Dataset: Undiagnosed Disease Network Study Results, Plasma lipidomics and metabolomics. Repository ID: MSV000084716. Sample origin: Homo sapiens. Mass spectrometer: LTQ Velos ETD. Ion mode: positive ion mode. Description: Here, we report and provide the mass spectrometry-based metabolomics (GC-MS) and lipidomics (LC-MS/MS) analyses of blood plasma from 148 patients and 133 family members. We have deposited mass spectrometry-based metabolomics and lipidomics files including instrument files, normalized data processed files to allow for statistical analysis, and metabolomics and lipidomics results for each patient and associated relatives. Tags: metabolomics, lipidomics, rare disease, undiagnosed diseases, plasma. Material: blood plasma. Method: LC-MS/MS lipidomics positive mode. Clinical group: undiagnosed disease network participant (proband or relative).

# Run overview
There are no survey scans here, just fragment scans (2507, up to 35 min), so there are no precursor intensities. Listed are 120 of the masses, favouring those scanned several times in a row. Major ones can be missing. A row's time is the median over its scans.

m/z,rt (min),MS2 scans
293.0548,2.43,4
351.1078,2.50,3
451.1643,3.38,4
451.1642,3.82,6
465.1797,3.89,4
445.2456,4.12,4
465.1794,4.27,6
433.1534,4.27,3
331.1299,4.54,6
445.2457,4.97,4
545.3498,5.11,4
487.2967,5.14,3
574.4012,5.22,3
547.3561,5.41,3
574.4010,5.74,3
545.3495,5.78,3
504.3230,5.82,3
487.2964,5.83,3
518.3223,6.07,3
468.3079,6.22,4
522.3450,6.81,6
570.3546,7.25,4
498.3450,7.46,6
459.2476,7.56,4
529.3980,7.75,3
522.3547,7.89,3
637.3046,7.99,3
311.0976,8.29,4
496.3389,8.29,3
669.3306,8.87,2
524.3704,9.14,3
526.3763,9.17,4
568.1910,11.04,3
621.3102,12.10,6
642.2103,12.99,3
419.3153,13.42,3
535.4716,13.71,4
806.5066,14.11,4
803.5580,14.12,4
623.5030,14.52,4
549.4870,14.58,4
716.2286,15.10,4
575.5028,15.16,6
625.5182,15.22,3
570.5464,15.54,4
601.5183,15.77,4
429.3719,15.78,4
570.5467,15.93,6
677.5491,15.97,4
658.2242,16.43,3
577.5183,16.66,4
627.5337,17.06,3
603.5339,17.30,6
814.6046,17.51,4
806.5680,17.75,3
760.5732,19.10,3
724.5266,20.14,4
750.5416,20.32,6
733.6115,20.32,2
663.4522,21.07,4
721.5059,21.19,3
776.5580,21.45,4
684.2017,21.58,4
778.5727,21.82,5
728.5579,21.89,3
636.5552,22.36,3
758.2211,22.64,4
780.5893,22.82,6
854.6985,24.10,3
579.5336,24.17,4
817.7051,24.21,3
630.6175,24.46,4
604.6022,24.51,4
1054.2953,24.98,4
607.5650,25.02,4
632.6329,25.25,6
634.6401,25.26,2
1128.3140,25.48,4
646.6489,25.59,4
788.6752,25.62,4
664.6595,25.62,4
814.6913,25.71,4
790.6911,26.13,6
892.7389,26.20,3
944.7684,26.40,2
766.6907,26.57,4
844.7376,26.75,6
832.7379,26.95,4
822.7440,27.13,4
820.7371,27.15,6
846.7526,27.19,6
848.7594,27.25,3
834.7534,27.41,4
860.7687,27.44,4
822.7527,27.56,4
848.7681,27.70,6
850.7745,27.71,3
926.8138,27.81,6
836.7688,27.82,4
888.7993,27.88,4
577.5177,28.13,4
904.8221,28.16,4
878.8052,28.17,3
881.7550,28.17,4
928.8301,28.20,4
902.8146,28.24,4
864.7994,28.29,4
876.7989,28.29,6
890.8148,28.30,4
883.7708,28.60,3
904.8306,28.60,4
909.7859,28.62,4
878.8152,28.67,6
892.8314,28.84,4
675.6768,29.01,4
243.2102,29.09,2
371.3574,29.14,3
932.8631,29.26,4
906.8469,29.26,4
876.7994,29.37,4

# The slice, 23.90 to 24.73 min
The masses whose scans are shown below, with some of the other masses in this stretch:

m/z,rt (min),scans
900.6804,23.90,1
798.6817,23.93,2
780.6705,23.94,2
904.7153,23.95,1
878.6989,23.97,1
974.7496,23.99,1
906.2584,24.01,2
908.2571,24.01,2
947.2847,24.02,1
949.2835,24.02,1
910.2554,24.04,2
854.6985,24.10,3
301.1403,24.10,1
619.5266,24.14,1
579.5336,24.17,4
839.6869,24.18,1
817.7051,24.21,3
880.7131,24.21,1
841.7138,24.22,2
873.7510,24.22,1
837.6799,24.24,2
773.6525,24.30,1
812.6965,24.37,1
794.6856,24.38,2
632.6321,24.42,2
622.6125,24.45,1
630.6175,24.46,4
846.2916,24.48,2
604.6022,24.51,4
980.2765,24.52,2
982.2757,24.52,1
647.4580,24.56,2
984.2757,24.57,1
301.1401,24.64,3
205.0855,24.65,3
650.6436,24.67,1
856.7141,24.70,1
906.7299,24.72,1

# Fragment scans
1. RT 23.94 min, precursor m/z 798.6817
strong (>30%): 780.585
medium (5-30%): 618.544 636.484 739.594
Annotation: Ion formula probably C47H92NO8+. This scan alone may not settle the call. Much of the strong signal is not assigned to this ion.

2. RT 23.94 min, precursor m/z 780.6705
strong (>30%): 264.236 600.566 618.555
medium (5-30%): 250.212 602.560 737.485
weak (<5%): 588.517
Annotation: Composition C47H90NO7+; not identified further. This scan alone may not settle the call.

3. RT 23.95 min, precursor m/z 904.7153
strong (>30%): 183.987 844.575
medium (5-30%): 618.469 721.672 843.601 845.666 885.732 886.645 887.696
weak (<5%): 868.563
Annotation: Ion formula probably C54H99NO7P+. This scan alone may not settle the call.

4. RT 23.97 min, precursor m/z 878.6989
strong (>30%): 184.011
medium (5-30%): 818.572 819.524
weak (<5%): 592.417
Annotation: Ion formula probably C52H97NO7P+. This scan alone may not settle the call.

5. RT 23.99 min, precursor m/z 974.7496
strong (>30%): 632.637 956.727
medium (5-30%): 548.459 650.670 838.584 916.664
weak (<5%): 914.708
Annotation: Ion formula probably C54H104NO13+.

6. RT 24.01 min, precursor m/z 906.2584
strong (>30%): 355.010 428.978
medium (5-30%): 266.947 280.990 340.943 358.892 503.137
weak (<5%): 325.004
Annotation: Likely siloxane background ion. This scan alone may not settle the call. (p = 0.93)

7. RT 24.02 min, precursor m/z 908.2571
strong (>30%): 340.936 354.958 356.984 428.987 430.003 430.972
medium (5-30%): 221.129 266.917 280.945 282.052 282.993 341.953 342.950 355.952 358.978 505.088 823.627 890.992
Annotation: Likely siloxane background ion. This scan alone may not settle the call. (p = 0.93)

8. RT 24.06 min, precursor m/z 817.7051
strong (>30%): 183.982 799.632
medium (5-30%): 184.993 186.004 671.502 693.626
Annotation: Ion formula probably C47H96N2O6P+. What was isolated is the M+2 isotope of that ion.

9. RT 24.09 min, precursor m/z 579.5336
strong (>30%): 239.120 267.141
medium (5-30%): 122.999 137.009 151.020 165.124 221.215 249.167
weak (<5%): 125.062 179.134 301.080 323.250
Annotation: Composition C37H71O4+; not identified further. This scan alone may not settle the call. Much of the strong signal is not assigned to this ion.

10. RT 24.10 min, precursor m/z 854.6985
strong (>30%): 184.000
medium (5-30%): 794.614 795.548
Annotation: Ion formula probably C50H97NO7P+. This scan alone may not settle the call. (p = 0.71).
Annotated peaks: 184.000 C3H7NO6P+

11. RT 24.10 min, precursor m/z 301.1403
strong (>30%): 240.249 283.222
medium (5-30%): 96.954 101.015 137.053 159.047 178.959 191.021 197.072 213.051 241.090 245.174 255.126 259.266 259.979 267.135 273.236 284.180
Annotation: Composition C16H22NaO4+; not identified further. Another ion of the same compound would help confirm this.

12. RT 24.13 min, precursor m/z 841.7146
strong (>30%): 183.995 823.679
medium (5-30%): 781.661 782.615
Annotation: Ion formula probably C49H98N2O6P+. This scan alone may not settle the call.

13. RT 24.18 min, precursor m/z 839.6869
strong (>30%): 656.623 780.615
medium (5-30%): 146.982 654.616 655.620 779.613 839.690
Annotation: Composition C47H95N2NaO6P+; not identified further. What was isolated is the M+2 isotope of that ion.

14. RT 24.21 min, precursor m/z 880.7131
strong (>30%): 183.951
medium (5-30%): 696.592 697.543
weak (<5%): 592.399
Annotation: Composition C52H99NO7P+; not identified further. This scan alone may not settle the call. Much of the strong signal is not assigned to this ion.

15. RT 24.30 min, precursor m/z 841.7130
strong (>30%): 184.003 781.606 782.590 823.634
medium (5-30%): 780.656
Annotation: Ion formula probably C49H98N2O6P+. This scan alone may not settle the call. Much of the strong signal is not assigned to this ion.

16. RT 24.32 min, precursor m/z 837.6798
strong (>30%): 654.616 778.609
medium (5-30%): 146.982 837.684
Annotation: Probably SM 42:1;O2, C47H95N2O6P, as [M+Na]+. (p = 0.83).
Annotated peaks: 146.982 C2H5NaO4P+; 778.609 C44H86NNaO6P+ (loss of C3H9N); 837.684 precursor

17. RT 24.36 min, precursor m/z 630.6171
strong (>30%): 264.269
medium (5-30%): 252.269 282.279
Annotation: A weak lead: Cer 42:2;O2, C42H81NO3, [M+H-H2O]+. (p = 0.67).
Annotated peaks: 252.269 C17H34N+; 264.269 C18H34N+; 282.279 C18H36NO+

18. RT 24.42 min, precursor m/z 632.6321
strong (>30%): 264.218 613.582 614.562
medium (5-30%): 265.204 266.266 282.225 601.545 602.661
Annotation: Composition C42H82NO2+; not identified further. This scan alone may not settle the call. Much of the strong signal is not assigned to this ion.

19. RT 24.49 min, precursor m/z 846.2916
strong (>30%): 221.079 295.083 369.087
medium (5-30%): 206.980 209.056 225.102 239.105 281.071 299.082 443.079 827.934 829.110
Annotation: Likely siloxane background ion. This scan alone may not settle the call. (p = 0.93)

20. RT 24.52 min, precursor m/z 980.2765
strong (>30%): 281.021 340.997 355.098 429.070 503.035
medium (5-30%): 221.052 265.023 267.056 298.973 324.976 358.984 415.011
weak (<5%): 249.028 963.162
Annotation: C45H51NNaO22+; most likely C45H51NO22 as [M+Na]+. No structure assigned. This scan alone may not settle the call. (p = 0.82).
Annotated peaks: 358.984 C10H8NaO13+; 415.011 C13H12NaO14+

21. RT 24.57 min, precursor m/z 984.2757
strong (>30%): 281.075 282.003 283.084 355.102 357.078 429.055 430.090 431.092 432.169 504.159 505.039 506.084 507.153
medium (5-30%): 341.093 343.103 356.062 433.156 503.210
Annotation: Likely siloxane background ion. This scan alone may not settle the call. (p = 0.93)

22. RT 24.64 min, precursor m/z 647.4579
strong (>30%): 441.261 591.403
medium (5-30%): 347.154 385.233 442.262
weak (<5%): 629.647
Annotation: Composition C42H64O3P+; not identified further. This scan alone may not settle the call. Much of the strong signal is not assigned to this ion.

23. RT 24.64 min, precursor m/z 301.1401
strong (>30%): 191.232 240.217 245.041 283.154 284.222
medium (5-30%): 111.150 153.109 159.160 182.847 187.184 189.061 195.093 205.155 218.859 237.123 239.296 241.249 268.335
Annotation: Ion formula probably C16H22NaO4+. This scan alone may not settle the call.

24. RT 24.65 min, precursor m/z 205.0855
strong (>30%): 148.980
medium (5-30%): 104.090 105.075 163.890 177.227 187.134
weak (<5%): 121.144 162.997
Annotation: Ion formula probably C12H13O3+. This scan alone may not settle the call. Much of the strong signal is not assigned to this ion.

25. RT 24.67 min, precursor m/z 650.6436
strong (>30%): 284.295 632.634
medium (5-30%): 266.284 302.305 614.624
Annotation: A weak lead: Cer 42:1;O2, C42H83NO3, [M+H]+. (p = 0.67).
Annotated peaks: 266.284 C18H36N+; 284.295 C18H38NO+; 302.305 C18H40NO2+; 614.624 C42H80NO+ (loss of 2 H2O); 632.634 C42H82NO2+ (loss of H2O)

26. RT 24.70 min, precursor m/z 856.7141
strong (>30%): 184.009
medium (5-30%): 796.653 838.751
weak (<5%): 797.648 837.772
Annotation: Ion formula probably C50H99NO7P+. This scan alone may not settle the call.

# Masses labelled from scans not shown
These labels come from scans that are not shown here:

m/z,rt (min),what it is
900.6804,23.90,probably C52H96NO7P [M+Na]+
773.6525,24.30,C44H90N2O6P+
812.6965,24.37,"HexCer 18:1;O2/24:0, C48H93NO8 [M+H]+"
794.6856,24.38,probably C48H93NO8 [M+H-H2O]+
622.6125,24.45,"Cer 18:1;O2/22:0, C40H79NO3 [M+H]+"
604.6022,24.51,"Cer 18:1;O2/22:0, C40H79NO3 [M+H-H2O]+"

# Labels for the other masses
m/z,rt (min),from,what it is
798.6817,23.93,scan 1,tentatively C47H92NO8+ (the spectrum may be mixed)
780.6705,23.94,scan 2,probably C47H90NO7+
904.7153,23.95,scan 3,tentatively C54H99NO7P+
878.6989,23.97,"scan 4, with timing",probably [M+H]+ of the molecule that gives 900.6804 (C52H96NO7P)
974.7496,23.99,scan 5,tentatively C54H104NO13+
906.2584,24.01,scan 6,probably a siloxane background ion
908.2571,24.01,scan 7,probably a siloxane background ion
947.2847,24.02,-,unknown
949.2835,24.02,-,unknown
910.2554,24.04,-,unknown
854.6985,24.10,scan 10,tentatively C50H97NO7P+
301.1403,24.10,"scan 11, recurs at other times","probably C16H22NaO4+ (perhaps background, or a peak's tail)"
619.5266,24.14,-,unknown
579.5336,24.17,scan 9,probably C37H71O4+ (the spectrum may be mixed)
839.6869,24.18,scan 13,perhaps an isotope peak of C47H95N2NaO6P+
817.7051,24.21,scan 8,perhaps an isotope peak of C47H96N2O6P+
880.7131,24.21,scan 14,probably C52H99NO7P+ (the spectrum may be mixed)
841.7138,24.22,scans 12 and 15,tentatively C49H98N2O6P+
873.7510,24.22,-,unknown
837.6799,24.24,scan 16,"likely SM 42:1;O2, C47H95N2O6P [M+Na]+"
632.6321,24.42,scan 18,probably C42H82NO2+ (the spectrum may be mixed)
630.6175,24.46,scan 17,"tentatively Cer 42:2;O2, C42H81NO3 [M+H-H2O]+"
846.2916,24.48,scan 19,probably a siloxane background ion
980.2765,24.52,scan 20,probably C45H51NO22 [M+Na]+
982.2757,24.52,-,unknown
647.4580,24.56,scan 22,probably C42H64O3P+ (the spectrum may be mixed)
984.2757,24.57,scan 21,probably a siloxane background ion
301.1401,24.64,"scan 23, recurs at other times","tentatively C16H22NaO4+ (perhaps background, or a peak's tail)"
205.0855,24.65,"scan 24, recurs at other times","tentatively C12H13O3+ (the spectrum may be mixed) (perhaps background, or a peak's tail)"
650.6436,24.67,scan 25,"tentatively Cer 42:1;O2, C42H83NO3 [M+H]+"
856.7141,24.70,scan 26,tentatively C50H99NO7P+
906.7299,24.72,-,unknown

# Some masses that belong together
- At 23.90 min, 2 masses probably come from one molecule, C52H96NO7P: 900.6804 [M+Na]+ and 878.6989 [M+H]+.